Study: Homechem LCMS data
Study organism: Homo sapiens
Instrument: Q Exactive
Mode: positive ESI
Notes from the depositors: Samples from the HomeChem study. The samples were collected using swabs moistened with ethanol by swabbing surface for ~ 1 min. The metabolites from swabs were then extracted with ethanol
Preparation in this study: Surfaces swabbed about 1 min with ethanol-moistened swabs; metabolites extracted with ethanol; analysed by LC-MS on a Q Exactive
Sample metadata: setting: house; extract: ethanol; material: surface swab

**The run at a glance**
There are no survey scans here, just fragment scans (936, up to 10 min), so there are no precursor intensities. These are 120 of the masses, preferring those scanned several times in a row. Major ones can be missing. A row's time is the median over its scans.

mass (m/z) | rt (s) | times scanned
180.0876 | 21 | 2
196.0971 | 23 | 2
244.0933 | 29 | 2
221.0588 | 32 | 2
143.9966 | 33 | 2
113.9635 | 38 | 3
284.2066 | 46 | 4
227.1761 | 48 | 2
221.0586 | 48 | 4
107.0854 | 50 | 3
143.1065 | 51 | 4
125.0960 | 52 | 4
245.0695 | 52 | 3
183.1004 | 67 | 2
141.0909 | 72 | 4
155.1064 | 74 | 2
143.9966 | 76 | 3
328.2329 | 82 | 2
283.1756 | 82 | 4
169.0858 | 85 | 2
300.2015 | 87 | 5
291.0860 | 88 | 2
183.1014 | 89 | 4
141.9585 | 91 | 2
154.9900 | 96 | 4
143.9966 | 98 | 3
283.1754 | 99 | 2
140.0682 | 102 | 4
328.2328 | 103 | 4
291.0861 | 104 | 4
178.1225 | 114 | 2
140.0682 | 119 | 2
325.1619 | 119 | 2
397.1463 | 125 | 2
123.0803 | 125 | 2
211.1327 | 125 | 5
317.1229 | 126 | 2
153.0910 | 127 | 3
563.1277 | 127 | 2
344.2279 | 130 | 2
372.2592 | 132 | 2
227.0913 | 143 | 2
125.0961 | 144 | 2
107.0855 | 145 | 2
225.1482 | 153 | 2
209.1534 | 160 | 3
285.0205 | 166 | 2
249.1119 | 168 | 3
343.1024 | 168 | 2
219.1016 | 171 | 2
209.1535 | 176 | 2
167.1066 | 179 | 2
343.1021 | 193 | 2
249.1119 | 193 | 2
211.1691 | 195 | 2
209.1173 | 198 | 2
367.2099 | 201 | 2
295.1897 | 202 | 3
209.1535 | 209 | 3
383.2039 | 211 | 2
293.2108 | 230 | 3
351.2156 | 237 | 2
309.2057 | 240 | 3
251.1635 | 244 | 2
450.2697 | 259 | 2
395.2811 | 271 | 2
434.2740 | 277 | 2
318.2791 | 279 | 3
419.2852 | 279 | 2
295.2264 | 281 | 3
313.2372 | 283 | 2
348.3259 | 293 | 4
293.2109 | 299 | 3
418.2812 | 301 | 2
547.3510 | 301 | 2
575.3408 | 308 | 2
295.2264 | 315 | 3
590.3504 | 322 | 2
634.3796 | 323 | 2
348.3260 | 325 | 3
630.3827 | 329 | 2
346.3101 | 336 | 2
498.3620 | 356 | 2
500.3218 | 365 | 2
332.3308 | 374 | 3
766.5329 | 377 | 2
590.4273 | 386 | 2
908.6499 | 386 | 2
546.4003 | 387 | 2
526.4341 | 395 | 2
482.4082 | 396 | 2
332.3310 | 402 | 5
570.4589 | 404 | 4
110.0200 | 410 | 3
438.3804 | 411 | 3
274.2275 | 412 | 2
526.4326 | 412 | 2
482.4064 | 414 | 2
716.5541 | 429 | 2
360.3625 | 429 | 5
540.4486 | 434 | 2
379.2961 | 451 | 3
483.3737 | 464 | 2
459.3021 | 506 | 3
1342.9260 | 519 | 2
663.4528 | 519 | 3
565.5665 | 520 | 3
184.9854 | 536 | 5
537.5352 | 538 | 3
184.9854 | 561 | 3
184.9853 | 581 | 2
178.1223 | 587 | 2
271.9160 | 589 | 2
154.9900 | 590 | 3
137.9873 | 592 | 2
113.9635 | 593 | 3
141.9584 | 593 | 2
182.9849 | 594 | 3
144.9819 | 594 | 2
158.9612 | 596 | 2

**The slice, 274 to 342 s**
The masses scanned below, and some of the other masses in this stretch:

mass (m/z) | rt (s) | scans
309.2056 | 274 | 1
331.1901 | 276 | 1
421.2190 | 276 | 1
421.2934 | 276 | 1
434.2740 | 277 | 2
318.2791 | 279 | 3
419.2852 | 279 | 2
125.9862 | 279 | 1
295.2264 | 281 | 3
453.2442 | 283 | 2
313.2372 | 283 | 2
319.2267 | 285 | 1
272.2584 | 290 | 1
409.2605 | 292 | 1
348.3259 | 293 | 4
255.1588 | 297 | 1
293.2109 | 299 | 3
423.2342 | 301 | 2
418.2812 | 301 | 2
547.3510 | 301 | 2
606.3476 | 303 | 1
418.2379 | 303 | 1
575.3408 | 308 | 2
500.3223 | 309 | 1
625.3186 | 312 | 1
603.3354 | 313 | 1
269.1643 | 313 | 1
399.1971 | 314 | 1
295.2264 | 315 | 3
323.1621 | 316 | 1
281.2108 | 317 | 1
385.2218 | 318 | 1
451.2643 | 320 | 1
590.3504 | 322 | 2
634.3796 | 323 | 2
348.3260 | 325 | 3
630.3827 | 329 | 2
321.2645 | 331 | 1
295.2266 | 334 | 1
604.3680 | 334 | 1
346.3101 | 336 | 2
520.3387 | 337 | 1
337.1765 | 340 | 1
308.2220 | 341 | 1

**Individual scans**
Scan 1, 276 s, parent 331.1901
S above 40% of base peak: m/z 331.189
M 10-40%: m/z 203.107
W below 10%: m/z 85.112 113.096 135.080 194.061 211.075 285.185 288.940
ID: Ion formula C20H27O4+; adduct and structure open. (p = 0.98).
Peak formulas, by exact mass:
  m/z 113.096 C7H13O+
  m/z 135.080 C9H11O+
  m/z 203.107 C13H15O2+
  m/z 285.185 C19H25O2+
  m/z 331.189 C20H27O4+ precursor
Possible structures for C20H26O4 [M+H]+ (probability):
  COc1cc(C2(C(=O)O)CCCCC2)c(OC)c2c1C1CCC2C1 0.11
  CC(C)c1c(O)cc2c(c1O)C1CC3C(C)(C)CCCC23C(=O)O1 0.04
  other 0.85

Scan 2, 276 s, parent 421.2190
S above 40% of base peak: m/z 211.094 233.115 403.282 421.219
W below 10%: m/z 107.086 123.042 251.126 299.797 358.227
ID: Ion C21H34NaO7+, likely [M+Na]+ of C21H34O7; structure open. (p = 0.92).
Peak formulas, by exact mass:
  m/z 107.086 C8H11+
  m/z 123.042 C5H8NaO2+
  m/z 211.094 C9H16NaO4+
  m/z 233.115 C12H18NaO3+
  m/z 251.126 C12H20NaO4+
  m/z 421.219 C21H34NaO7+ precursor

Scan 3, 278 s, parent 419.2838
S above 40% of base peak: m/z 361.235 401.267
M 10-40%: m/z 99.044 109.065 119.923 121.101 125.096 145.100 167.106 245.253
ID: By mass alone: 125.096 C8H13O+, 121.101 C9H13+, 109.065 C7H9O+, 99.044 C5H7O2+.

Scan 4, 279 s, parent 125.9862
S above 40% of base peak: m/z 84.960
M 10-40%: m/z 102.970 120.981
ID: Likely calcium adduct ion: CaC3H4NO2+. (p = 0.65)

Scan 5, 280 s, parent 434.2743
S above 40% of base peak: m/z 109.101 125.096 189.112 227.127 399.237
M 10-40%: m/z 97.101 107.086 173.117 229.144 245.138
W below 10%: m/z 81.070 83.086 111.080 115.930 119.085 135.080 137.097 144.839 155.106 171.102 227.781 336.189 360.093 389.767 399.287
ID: Ion C21H40NO8+, likely [M+NH4]+ of C21H36O8; structure open. (p = 0.96).
Peak formulas, by exact mass:
  m/z 81.070 C6H9+
  m/z 83.086 C6H11+
  m/z 97.101 C7H13+
  m/z 107.086 C8H11+
  m/z 109.101 C8H13+
  m/z 111.080 C7H11O+
  m/z 119.085 C9H11+
  m/z 125.096 C8H13O+
  m/z 135.080 C9H11O+
  m/z 137.097 C9H13O+
  m/z 155.106 C9H15O2+
  m/z 171.102 C9H15O3+
  m/z 173.117 C9H17O3+
  m/z 189.112 C9H17O4+
  m/z 227.127 C12H19O4+
  m/z 229.144 C12H21O4+
  m/z 245.138 C12H21O5+
  m/z 399.237 C21H35O7+

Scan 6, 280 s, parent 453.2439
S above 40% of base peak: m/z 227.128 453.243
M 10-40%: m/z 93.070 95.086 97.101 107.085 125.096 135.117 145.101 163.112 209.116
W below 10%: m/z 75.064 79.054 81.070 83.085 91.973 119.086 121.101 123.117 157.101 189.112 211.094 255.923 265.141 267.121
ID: Possibly a dimer of the ion at 227.128. By mass alone: 163.112 C11H15O+, 157.101 C12H13+, 145.101 C11H13+, 135.117 C10H15+, 125.096 C8H13O+, 123.117 C9H15+, 121.101 C9H13+, 119.086 C9H11+, 107.085 C8H11+, 97.101 C7H13+, 95.086 C7H11+, 93.070 C7H9+, 83.085 C6H11+, 81.070 C6H9+, 79.054 C6H7+.

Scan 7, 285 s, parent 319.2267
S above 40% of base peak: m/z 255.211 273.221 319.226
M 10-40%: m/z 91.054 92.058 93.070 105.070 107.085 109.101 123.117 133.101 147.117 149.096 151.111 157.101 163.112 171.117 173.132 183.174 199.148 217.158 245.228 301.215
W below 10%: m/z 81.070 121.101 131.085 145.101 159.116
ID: Ion formula C20H31O3+; adduct and structure open. (p = 1.00). Class: Prenol lipids.
Peak formulas, by exact mass:
  m/z 81.070 C6H9+
  m/z 91.054 C7H7+
  m/z 93.070 C7H9+
  m/z 105.070 C8H9+
  m/z 107.085 C8H11+
  m/z 109.101 C8H13+
  m/z 121.101 C9H13+
  m/z 123.117 C9H15+
  m/z 131.085 C10H11+
  m/z 133.101 C10H13+
  m/z 145.101 C11H13+
  m/z 147.117 C11H15+
  m/z 149.096 C10H13O+
  m/z 151.111 C10H15O+
  m/z 157.101 C12H13+
  m/z 159.116 C12H15+
  m/z 163.112 C11H15O+
  m/z 171.117 C13H15+
  m/z 173.132 C13H17+
  m/z 183.174 C12H23O+
  m/z 199.148 C15H19+
  m/z 217.158 C15H21O+
  m/z 255.211 C19H27+
  m/z 273.221 C19H29O+
  m/z 301.215 C20H29O2+
  m/z 319.226 C20H31O3+ precursor

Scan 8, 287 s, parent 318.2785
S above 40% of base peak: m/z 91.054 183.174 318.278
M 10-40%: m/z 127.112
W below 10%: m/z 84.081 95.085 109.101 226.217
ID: Ion formula C21H36NO+; adduct and structure open. (p = 1.00).
Peak formulas, by exact mass:
  m/z 84.081 C5H10N+
  m/z 91.054 C7H7+
  m/z 109.101 C8H13+
  m/z 127.112 C8H15O+
  m/z 183.174 C12H23O+
  m/z 226.217 C14H28NO+
  m/z 318.278 C21H36NO+ precursor

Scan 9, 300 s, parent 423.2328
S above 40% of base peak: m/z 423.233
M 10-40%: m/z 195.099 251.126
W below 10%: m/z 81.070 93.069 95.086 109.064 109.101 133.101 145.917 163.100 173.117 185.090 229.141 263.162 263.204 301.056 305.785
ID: Ion C21H36NaO7+, likely [M+Na]+ of C21H36O7; structure open. (p = 0.79).
Peak formulas, by exact mass:
  m/z 81.070 C6H9+
  m/z 93.069 C7H9+
  m/z 95.086 C7H11+
  m/z 109.064 C7H9O+
  m/z 109.101 C8H13+
  m/z 133.101 C10H13+
  m/z 173.117 C9H17O3+
  m/z 195.099 C9H16NaO3+
  m/z 229.141 C10H22NaO4+
  m/z 251.126 C12H20NaO4+
  m/z 263.162 C14H24NaO3+
  m/z 423.233 C21H36NaO7+ precursor

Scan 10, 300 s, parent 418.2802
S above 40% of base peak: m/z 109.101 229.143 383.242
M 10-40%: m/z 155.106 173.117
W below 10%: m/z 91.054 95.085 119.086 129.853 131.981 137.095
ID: Ion formula probably C21H40NO7+.
Peak formulas, by exact mass:
  m/z 91.054 C7H7+
  m/z 95.085 C7H11+
  m/z 109.101 C8H13+
  m/z 119.086 C9H11+
  m/z 137.095 C9H13O+
  m/z 155.106 C9H15O2+
  m/z 173.117 C9H17O3+
  m/z 229.143 C12H21O4+
  m/z 383.242 C21H35O6+

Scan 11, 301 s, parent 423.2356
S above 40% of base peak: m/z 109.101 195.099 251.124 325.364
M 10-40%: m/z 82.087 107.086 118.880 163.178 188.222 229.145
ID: Ion formula probably C21H36NaO7+. (p = 0.51).
Peak formulas, by exact mass:
  m/z 107.086 C8H11+
  m/z 109.101 C8H13+
  m/z 195.099 C9H16NaO3+
  m/z 251.124 C12H20NaO4+

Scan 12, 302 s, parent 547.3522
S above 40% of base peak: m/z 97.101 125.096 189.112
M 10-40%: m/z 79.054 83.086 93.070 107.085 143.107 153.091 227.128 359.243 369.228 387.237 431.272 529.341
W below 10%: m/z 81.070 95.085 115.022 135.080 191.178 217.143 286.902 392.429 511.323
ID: Tentative formulas, best first: C27H52N2O7P+ 0.22. Precursor loses H2O to 529.341. By mass alone: 153.091 C9H13O2+, 143.107 C8H15O2+, 135.080 C9H11O+, 125.096 C8H13O+, 107.085 C8H11+, 97.101 C7H13+, 95.085 C7H11+, 93.070 C7H9+, 83.086 C6H11+, 81.070 C6H9+, 79.054 C6H7+.

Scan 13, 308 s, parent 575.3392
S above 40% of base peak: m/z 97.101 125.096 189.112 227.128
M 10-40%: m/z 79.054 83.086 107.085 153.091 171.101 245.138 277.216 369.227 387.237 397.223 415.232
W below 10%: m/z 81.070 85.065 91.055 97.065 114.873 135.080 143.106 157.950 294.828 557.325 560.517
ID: Ion formula probably C29H51O11+.
Peak formulas, by exact mass:
  m/z 79.054 C6H7+
  m/z 81.070 C6H9+
  m/z 83.086 C6H11+
  m/z 85.065 C5H9O+
  m/z 91.055 C7H7+
  m/z 97.065 C6H9O+
  m/z 97.101 C7H13+
  m/z 107.085 C8H11+
  m/z 125.096 C8H13O+
  m/z 135.080 C9H11O+
  m/z 143.106 C8H15O2+
  m/z 153.091 C9H13O2+
  m/z 171.101 C9H15O3+
  m/z 189.112 C9H17O4+
  m/z 227.128 C12H19O4+
  m/z 245.138 C12H21O5+
  m/z 277.216 C18H29O2+
  m/z 369.227 C20H33O6+
  m/z 387.237 C20H35O7+
  m/z 397.223 C21H33O7+
  m/z 415.232 C21H35O8+

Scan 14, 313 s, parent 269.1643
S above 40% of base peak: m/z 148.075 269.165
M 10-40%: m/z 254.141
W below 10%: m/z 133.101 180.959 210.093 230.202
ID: C17H20N2O, seen as [M+H]+; assigned to Michler`s ketone, CN(C)c1ccc(C(=O)c2ccc(N(C)C)cc2)cc1. (p = 0.94).
Peak formulas, by exact mass:
  m/z 148.075 C9H10NO+ (*C(=O)c1ccc(N(C)C)cc1)
  m/z 254.141 C16H18N2O+•
  m/z 269.165 C17H21N2O+ precursor
Possible structures for C17H20N2O [M+H]+ (probability):
  Michler`s ketone, CN(C)c1ccc(C(=O)c2ccc(N(C)C)cc2)cc1 0.94
  other 0.06

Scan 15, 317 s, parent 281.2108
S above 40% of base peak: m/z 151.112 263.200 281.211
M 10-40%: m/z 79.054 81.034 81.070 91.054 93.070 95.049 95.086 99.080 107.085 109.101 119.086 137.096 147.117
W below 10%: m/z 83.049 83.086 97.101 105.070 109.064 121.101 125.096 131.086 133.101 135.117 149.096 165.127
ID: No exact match. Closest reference: FA 18:3;O2 ([M+H-H2O]+ 293.2111), shifted by -12.0000 (-C). (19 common, 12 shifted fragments) Ion formula C17H29O3+. The link is tentative.
Peak formulas, by exact mass:
  m/z 79.054 C6H7+
  m/z 81.034 C5H5O+
  m/z 81.070 C6H9+
  m/z 83.049 C5H7O+
  m/z 83.086 C6H11+
  m/z 91.054 C7H7+
  m/z 93.070 C7H9+
  m/z 95.049 C6H7O+
  m/z 95.086 C7H11+
  m/z 97.101 C7H13+
  m/z 99.080 C6H11O+
  m/z 105.070 C8H9+
  m/z 107.085 C8H11+
  m/z 109.064 C7H9O+
  m/z 109.101 C8H13+
  m/z 119.086 C9H11+
  m/z 121.101 C9H13+
  m/z 125.096 C8H13O+
  m/z 131.086 C10H11+
  m/z 133.101 C10H13+
  m/z 135.117 C10H15+
  m/z 137.096 C9H13O+
  m/z 147.117 C11H15+
  m/z 149.096 C10H13O+
  m/z 151.112 C10H15O+
  m/z 165.127 C11H17O+
  m/z 263.200 C17H27O2+
  m/z 281.211 C17H29O3+ precursor

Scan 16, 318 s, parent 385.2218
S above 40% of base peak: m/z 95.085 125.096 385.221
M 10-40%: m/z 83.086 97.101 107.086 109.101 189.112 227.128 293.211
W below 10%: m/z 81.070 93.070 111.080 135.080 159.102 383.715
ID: Formula only (level 4): ion C20H33O7+; adduct uncertain.
Peak formulas, by exact mass:
  m/z 81.070 C6H9+
  m/z 83.086 C6H11+
  m/z 93.070 C7H9+
  m/z 95.085 C7H11+
  m/z 97.101 C7H13+
  m/z 107.086 C8H11+
  m/z 109.101 C8H13+
  m/z 111.080 C7H11O+
  m/z 125.096 C8H13O+
  m/z 135.080 C9H11O+
  m/z 159.102 C8H15O3+
  m/z 189.112 C9H17O4+
  m/z 227.128 C12H19O4+
  m/z 293.211 C18H29O3+
  m/z 385.221 C20H33O7+ precursor

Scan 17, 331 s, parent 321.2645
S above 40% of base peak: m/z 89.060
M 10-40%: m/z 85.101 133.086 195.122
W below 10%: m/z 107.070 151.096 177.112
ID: Ion C17H37O5+, likely [M+H]+ of C17H36O5; structure open. (p = 0.99).
Peak formulas, by exact mass:
  m/z 85.101 C6H13+
  m/z 107.070 C4H11O3+
  m/z 195.122 C8H19O5+
Possible structures for C17H36O5 [M+H]+ (probability):
  2-[2-[2-(2-nonoxyethoxy)ethoxy]ethoxy]ethanol, CCCCCCCCCOCCOCCOCCOCCO 0.49
  2-[2-[2-[2-(7-methyloctoxy)ethoxy]ethoxy]ethoxy]ethanol, CC(C)CCCCCCOCCOCCOCCOCCO 0.04
  2-[2-[2-[2-(2-methyloctoxy)ethoxy]ethoxy]ethoxy]ethanol, CCCCCCC(C)COCCOCCOCCOCCO 0.04
  2-[2-[2-[2-(3-methyloctoxy)ethoxy]ethoxy]ethoxy]ethanol, CCCCCC(C)CCOCCOCCOCCOCCO 0.04
  2-[2-[2-[2-(6-methyloctoxy)ethoxy]ethoxy]ethoxy]ethanol, CCC(C)CCCCCOCCOCCOCCOCCO 0.03
  other 0.36

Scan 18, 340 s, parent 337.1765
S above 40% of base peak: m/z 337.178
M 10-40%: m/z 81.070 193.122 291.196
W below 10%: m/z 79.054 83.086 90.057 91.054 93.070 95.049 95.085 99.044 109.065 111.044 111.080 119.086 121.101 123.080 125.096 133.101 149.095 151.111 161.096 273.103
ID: Ion C20H26NaO3+, likely [M+Na]+ of C20H26O3; structure open. Another ion of the same compound would help confirm this. (p = 0.76).
Peak formulas, by exact mass:
  m/z 79.054 C6H7+
  m/z 81.070 C6H9+
  m/z 83.086 C6H11+
  m/z 91.054 C7H7+
  m/z 93.070 C7H9+
  m/z 95.049 C6H7O+
  m/z 95.085 C7H11+
  m/z 99.044 C5H7O2+
  m/z 109.065 C7H9O+
  m/z 111.044 C6H7O2+
  m/z 111.080 C7H11O+
  m/z 119.086 C9H11+
  m/z 121.101 C9H13+
  m/z 123.080 C8H11O+
  m/z 125.096 C8H13O+
  m/z 133.101 C10H13+
  m/z 149.095 C10H13O+
  m/z 151.111 C10H15O+
  m/z 161.096 C11H13O+
  m/z 193.122 C12H17O2+
  m/z 337.178 C20H26NaO3+ precursor

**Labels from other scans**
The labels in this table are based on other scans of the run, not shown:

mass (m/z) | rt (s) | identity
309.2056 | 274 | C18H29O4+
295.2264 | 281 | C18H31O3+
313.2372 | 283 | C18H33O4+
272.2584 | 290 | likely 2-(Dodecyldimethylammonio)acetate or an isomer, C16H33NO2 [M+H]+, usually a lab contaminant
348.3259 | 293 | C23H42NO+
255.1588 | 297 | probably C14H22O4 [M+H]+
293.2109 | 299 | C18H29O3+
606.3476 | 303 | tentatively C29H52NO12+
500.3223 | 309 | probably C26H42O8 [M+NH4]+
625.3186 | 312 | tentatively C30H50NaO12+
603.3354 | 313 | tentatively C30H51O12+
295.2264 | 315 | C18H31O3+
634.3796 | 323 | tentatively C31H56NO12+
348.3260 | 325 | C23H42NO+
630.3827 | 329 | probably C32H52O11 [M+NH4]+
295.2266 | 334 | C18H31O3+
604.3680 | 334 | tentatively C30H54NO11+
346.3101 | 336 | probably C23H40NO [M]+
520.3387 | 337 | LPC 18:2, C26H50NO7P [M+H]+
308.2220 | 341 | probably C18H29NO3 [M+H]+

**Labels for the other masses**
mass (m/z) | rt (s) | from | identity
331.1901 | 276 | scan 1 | C20H27O4+
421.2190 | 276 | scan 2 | probably C21H34O7 [M+Na]+
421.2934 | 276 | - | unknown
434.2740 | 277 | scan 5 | probably C21H36O8 [M+NH4]+
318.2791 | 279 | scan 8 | C21H36NO+
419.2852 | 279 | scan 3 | unknown
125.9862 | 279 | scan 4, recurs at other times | probably a calcium adduct ion (perhaps background, or a peak's tail)
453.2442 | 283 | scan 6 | unknown
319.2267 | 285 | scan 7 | C20H31O3+
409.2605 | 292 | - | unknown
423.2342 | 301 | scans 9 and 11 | probably C21H36O7 [M+Na]+
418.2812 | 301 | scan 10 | tentatively C21H40NO7+
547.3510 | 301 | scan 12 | unknown
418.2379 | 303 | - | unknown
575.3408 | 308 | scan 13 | tentatively C29H51O11+
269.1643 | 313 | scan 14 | Michler`s ketone, C17H20N2O [M+H]+, usually a lab contaminant
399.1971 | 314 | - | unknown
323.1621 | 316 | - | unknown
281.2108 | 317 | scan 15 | C17H29O3+
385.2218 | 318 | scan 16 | C20H33O7+
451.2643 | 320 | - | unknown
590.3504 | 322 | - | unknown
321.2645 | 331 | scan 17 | probably C17H36O5 [M+H]+
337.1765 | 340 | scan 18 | probably C20H26O3 [M+Na]+